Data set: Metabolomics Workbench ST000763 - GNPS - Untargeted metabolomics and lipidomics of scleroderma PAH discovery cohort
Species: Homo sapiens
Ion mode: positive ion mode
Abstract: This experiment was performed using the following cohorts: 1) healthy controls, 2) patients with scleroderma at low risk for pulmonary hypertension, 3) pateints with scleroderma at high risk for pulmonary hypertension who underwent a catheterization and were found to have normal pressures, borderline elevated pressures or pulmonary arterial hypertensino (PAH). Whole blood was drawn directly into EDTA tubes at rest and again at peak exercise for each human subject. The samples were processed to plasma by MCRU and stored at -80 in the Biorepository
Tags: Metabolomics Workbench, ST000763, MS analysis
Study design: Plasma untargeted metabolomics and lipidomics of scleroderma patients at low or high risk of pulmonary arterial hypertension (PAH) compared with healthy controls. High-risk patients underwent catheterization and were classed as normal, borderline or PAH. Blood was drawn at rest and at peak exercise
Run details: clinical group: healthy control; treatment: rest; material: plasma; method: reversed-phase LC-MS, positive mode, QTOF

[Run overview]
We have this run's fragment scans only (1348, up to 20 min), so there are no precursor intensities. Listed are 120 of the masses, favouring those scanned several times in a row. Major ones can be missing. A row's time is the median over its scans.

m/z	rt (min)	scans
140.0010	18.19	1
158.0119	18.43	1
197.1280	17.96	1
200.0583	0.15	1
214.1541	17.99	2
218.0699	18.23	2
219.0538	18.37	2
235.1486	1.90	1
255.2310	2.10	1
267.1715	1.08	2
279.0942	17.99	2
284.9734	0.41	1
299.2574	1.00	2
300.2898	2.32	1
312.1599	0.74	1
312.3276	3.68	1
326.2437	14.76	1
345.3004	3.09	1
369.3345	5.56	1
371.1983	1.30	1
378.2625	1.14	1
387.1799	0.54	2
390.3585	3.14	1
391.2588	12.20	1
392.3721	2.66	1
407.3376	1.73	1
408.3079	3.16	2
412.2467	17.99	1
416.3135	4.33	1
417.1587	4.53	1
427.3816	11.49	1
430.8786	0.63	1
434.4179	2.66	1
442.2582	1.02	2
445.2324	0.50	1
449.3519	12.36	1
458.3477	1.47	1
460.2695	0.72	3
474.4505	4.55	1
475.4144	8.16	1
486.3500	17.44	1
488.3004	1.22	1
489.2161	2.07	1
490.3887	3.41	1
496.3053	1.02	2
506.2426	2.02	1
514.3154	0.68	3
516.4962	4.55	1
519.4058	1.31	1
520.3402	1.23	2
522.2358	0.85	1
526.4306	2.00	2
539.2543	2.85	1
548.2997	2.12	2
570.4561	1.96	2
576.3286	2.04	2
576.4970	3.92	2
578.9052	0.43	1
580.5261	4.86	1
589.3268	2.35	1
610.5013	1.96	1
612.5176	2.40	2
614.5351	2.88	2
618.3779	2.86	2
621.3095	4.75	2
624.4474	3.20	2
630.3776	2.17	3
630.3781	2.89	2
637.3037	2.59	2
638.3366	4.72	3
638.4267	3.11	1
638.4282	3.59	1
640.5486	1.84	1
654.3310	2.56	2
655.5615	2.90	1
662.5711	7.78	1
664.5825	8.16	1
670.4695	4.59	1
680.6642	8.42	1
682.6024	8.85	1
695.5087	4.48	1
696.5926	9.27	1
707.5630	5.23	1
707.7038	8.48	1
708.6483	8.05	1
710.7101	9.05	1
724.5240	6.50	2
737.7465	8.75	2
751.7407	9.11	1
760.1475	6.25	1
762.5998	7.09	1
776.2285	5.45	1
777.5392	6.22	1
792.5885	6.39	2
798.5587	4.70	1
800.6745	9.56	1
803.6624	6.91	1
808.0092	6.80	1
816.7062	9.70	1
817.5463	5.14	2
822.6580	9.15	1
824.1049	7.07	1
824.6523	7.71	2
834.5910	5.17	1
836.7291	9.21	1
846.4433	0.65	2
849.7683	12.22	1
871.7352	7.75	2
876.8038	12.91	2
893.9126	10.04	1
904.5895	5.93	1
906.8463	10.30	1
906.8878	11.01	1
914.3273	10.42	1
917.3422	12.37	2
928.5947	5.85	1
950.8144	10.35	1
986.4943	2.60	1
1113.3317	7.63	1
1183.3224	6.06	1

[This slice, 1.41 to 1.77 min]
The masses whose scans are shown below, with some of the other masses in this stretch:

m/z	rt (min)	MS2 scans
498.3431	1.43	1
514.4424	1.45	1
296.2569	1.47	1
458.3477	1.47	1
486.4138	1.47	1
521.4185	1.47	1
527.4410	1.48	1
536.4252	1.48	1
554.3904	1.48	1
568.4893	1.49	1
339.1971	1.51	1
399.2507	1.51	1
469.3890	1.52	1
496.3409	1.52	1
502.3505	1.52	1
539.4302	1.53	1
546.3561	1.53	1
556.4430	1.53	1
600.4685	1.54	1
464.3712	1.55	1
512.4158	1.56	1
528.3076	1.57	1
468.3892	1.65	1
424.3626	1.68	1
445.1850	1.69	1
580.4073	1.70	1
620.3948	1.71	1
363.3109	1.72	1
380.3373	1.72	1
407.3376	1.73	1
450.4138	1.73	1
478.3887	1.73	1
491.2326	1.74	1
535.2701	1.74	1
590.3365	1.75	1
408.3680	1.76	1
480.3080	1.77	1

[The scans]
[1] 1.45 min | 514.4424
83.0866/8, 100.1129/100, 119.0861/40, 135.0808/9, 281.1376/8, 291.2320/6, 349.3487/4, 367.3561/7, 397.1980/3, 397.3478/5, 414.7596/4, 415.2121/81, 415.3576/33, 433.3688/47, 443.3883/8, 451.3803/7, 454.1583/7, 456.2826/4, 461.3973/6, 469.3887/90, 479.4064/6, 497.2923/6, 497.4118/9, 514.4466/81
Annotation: Fragments with one fitting formula: 119.0861 C9H11+, 100.1129 C6H14N+, 83.0866 C6H11+.

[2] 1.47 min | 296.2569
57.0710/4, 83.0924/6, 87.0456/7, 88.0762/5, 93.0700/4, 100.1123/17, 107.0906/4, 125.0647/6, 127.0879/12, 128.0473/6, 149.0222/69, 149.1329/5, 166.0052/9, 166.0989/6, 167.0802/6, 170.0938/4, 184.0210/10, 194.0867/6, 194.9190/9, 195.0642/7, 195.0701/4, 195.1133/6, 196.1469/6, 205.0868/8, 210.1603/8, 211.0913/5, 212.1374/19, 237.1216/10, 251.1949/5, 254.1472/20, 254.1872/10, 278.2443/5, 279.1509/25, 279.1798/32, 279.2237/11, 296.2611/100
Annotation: Fragments with one fitting formula: 149.1329 C11H17+, 100.1123 C6H14N+, 93.0700 C7H9+, 88.0762 C4H10NO+, 57.0710 C4H9+.

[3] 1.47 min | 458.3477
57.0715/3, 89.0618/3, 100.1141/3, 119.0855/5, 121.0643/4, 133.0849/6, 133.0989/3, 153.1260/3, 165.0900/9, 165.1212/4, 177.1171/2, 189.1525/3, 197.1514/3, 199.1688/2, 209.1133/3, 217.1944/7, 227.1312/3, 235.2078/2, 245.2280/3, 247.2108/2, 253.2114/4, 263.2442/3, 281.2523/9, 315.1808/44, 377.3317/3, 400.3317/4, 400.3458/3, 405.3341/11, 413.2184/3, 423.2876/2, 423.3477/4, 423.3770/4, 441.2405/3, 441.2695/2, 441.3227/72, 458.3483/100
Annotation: C25H48NO6+; most likely C25H44O6 as [M+NH4]+. No structure assigned. (p = 0.92). Class: Benzene and substituted derivatives. This scan alone may not settle the call.
Chance of each structure for C25H44O6 [M+NH4]+:
  CCCCCCC(C)(C)c1ccc(OCCOCCOCCOCCOCCO)cc1 (45%)
  CCCCCCCCCc1ccc(OCCOCCOCCOCCOCCO)cc1 (5%)
  CCC(C)CCC(CC)c1ccc(OCCOCCOCCOCCOCCO)cc1 (3%)
  CCCCCC(C)(CC)c1ccc(OCCOCCOCCOCCOCCO)cc1 (3%)
  other (44%)
Peak assignments:
  458.3483 = C25H48NO6+ (precursor)
  441.3227 = C25H45O6+ (NH3 lost)
  315.1808 = C16H27O6+
  245.2280 = C18H29+
  217.1944 = C16H25+
  121.0643 = C8H9O+
  119.0855 = C9H11+

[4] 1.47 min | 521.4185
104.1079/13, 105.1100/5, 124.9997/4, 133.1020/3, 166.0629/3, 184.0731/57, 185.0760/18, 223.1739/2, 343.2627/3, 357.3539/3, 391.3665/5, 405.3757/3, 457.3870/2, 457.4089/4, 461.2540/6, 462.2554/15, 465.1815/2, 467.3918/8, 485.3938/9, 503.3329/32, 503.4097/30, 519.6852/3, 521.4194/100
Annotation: Precursor loses H2O to 503.4097. Fragments with one fitting formula: 104.1079 C5H14NO+.

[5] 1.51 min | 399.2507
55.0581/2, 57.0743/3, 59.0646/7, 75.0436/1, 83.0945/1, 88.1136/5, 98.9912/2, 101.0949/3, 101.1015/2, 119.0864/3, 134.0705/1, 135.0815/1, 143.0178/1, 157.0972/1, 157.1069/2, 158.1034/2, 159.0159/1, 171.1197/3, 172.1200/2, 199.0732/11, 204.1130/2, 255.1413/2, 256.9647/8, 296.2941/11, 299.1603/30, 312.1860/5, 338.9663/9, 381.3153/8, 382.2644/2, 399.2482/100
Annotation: Likely Tri(butoxyethyl)phosphate, CCCCOCCOP(=O)(OCCOCCCC)OCCOCCCC (C18H39O7P, [M+H]+).

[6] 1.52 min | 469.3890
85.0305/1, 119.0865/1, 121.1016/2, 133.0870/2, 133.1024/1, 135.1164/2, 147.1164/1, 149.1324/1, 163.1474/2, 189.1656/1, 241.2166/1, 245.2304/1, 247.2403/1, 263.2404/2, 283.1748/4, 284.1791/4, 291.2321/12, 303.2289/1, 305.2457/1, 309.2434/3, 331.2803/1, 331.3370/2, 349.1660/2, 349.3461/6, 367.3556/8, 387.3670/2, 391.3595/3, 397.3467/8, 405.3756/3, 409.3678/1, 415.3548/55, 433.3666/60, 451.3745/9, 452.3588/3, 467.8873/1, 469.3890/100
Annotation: C28H53O5+; most likely C28H52O5 as [M+H]+. No structure assigned. (p = 0.86).
Peak assignments:
  469.3890 = C28H53O5+ (precursor)
  433.3666 = C28H49O3+ (2 H2O lost)
  405.3756 = C27H49O2+ (CH2O2 + H2O lost)
  397.3467 = C28H45O+
  391.3595 = C26H47O2+ (C2H6O3 lost)
  367.3556 = C24H47O2+
  349.3461 = C24H45O+
  331.3370 = C24H43+
  309.2434 = C19H33O3+

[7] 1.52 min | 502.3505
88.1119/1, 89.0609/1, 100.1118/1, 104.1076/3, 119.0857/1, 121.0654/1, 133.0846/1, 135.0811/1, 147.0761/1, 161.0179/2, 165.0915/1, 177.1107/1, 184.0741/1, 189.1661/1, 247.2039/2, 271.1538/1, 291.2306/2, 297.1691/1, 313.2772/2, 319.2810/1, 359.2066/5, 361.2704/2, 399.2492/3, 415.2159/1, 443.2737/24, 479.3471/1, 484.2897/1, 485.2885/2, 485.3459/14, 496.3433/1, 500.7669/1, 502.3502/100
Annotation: Fragments with one fitting formula: 104.1076 C5H14NO+, 88.1119 C5H14N+.

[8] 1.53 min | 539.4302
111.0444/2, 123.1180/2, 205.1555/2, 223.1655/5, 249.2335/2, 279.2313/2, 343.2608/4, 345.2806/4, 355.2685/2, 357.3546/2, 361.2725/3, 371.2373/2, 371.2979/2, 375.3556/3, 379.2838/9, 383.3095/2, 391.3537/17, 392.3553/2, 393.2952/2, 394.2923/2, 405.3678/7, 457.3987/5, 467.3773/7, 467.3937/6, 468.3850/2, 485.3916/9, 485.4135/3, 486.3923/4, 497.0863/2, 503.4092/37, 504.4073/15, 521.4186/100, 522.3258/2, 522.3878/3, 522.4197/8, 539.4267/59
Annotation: Precursor loses H2O to 521.4186, 2 H2O to 503.4092.

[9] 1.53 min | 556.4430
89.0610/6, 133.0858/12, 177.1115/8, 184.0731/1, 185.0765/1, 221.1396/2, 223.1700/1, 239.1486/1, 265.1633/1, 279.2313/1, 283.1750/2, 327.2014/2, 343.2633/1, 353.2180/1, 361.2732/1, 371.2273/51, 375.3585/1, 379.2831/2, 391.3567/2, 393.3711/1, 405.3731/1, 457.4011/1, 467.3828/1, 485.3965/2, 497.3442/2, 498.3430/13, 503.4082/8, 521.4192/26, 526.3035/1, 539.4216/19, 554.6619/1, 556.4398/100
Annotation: Tentatively Octaethylene glycol monododecyl ether, CCCCCCCCCCCCOCCOCCOCCOCCOCCOCCOCCOCCO or a related isomer (C28H58O9, [M+NH4]+).

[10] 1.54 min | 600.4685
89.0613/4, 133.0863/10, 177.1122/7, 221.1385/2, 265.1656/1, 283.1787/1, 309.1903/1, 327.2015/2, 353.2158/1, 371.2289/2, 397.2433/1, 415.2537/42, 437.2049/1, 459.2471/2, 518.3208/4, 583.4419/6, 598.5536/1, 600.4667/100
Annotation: Tentatively Polidocanol, CCCCCCCCCCCCOCCOCCOCCOCCOCCOCCOCCOCCOCCO or a related isomer (C30H62O10, [M+NH4]+). (p = 0.66). Class: Organooxygen compounds.
Peak assignments:
  600.4667 = C30H66NO10+ (precursor)
  583.4419 = C30H63O10+ (NH3 lost)
  415.2537 = C18H39O10+
  371.2289 = C16H35O9+
  327.2015 = C14H31O8+
  221.1385 = C10H21O5+
  177.1122 = C8H17O4+
  133.0863 = C6H13O3+

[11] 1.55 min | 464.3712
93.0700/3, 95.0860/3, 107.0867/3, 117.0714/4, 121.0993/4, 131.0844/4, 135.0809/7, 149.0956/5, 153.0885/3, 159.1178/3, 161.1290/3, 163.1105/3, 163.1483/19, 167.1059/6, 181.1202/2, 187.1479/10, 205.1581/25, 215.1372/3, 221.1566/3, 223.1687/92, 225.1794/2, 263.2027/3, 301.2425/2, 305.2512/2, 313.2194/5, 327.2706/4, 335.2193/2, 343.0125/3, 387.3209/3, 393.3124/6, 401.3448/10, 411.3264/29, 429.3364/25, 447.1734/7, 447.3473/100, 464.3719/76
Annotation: C28H50NO4+; most likely C28H46O4 as [M+NH4]+. No structure assigned. (p = 0.77).
Peak assignments:
  464.3719 = C28H50NO4+ (precursor)
  447.3473 = C28H47O4+ (NH3 lost)
  429.3364 = C28H45O3+ (H2O + NH3 lost)
  411.3264 = C28H43O2+ (2 H2O + NH3 lost)
  223.1687 = C14H23O2+
  205.1581 = C14H21O+
  187.1479 = C14H19+
  167.1059 = C10H15O2+
  163.1483 = C12H19+
  149.0956 = C10H13O+
  135.0809 = C9H11O+

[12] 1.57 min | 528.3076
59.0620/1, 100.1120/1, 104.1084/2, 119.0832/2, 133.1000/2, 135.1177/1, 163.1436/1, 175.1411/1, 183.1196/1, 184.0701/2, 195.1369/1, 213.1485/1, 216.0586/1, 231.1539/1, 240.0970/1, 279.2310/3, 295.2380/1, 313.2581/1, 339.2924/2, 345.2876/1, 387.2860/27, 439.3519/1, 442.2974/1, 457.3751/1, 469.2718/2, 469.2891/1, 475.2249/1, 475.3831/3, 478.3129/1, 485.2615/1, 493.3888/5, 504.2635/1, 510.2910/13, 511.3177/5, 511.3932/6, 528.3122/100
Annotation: Ion formula probably C27H47NO7P+. This scan alone may not settle the call.

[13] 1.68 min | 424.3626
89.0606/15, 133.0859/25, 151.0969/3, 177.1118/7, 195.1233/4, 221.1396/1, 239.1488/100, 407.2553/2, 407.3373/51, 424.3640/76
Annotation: [M+NH4]+ of C22H46O6; probably Laureth-5, CCCCCCCCCCCCOCCOCCOCCOCCOCCO or a near isomer. (p = 0.78). Class: Organooxygen compounds.
Peak assignments:
  424.3640 = C22H50NO6+ (precursor)
  407.3373 = C22H47O6+ (NH3 lost)
  239.1488 = C10H23O6+

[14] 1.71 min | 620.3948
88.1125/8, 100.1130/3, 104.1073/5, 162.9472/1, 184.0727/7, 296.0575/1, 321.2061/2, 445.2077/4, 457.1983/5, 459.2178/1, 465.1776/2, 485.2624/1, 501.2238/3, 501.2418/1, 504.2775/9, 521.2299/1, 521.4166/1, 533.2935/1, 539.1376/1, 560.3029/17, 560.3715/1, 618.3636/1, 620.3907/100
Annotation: Ion formula probably C31H59NO9P+.

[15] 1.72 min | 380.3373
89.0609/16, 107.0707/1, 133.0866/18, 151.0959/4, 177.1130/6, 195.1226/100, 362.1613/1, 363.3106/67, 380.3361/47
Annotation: [M+NH4]+ of C20H42O5; probably 3,6,9,12-Tetraoxatetracosan-1-ol, CCCCCCCCCCCCOCCOCCOCCOCCO or a near isomer. (p = 0.79). Class: Organooxygen compounds.
Peak assignments:
  380.3361 = C20H46NO5+ (precursor)
  363.3106 = C20H43O5+ (NH3 lost)
  195.1226 = C8H19O5+
  151.0959 = C6H15O4+

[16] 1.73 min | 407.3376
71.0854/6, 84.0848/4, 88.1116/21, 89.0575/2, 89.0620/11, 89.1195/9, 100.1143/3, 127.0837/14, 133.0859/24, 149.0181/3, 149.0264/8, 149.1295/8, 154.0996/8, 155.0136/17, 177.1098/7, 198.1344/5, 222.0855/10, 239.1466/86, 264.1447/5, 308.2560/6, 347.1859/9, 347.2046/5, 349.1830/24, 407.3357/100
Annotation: Comes out with scan 13, and the two masses fit one molecule, C22H46O6, as [M+NH4]+ there and [M+H]+ here. So this ion is probably C22H47O6+.

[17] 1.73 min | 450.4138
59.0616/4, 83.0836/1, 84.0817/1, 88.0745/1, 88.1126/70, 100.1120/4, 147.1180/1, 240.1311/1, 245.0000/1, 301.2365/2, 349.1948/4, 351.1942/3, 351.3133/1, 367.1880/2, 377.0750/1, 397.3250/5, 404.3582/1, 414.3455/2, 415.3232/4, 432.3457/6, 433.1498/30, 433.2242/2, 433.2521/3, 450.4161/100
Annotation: Fragments with one fitting formula: 100.1120 C6H14N+, 88.1126 C5H14N+.

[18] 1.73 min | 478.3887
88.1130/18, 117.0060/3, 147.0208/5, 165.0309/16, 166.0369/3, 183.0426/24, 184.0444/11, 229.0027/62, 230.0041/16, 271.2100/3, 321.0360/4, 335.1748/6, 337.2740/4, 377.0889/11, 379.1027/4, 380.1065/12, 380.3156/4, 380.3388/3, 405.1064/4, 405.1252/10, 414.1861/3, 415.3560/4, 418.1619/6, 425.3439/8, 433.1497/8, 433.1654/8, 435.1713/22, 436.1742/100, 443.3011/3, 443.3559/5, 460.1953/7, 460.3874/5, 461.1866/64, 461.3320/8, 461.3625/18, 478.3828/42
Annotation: Ion formula probably C29H52NO4+. This scan alone may not settle the call. Much of the strong signal is not assigned to this ion.

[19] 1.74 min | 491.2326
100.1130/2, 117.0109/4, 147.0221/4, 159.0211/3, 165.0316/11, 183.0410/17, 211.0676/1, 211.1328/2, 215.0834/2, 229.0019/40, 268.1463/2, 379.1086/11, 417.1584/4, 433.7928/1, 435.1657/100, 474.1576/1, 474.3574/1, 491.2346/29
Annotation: Ion formula probably C23H41O7P2+.

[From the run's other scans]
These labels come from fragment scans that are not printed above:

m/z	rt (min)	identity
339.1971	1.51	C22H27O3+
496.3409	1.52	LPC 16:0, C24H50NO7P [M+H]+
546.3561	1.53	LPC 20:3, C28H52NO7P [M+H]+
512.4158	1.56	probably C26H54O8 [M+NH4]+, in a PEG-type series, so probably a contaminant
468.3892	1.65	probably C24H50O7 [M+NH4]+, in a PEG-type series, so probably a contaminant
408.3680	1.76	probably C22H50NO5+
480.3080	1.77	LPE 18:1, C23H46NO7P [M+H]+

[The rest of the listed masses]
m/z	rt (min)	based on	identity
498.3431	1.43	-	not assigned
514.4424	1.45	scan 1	not assigned
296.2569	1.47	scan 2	not assigned
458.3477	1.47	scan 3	probably C25H44O6 [M+NH4]+
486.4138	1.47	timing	probably [M+NH4]+ of the molecule that gives 469.3890 (C28H52O5)
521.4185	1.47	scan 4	not assigned
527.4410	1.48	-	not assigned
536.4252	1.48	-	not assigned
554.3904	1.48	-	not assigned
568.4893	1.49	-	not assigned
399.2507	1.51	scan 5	likely Tri(butoxyethyl)phosphate, C18H39O7P [M+H]+, usually a lab contaminant
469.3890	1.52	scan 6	probably C28H52O5 [M+H]+
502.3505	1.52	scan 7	not assigned
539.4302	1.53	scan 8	not assigned
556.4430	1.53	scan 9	tentatively Octaethylene glycol monododecyl ether or an isomer, C28H58O9 [M+NH4]+, usually a lab contaminant
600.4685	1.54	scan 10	tentatively Polidocanol or an isomer, C30H62O10 [M+NH4]+, usually a lab contaminant
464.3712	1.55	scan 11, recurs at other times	probably C28H46O4 [M+NH4]+ (perhaps background, or a peak's tail)
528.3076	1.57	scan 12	tentatively C27H47NO7P+
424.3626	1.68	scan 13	likely Laureth-5 or an isomer, C22H46O6 [M+NH4]+, usually a lab contaminant
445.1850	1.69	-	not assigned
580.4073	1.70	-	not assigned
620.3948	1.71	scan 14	tentatively C31H59NO9P+
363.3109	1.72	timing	probably [M+H]+ of the molecule that gives 380.3373 (likely 3,6,9,12-Tetraoxatetracosan-1-ol or an isomer), usually a lab contaminant
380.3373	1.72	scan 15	likely 3,6,9,12-Tetraoxatetracosan-1-ol or an isomer, C20H42O5 [M+NH4]+, usually a lab contaminant
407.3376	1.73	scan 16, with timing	probably [M+H]+ of the molecule that gives 424.3626 (likely Laureth-5 or an isomer), usually a lab contaminant
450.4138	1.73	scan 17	not assigned
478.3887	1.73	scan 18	tentatively C29H52NO4+ (the spectrum may be mixed)
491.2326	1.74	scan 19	tentatively C23H41O7P2+
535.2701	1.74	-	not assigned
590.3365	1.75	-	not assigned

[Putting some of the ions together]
- At 1.52 min, 2 masses probably come from one molecule, C28H52O5: 469.3890 [M+H]+ and 486.4138 [M+NH4]+.
- At 1.68 min, 2 masses probably come from one molecule, likely Laureth-5 or an isomer (C22H46O6), usually a lab contaminant: 424.3626 [M+NH4]+ and 407.3376 [M+H]+.
- At 1.72 min, 2 masses probably come from one molecule, likely 3,6,9,12-Tetraoxatetracosan-1-ol or an isomer (C20H42O5), usually a lab contaminant: 380.3373 [M+NH4]+ and 363.3109 [M+H]+.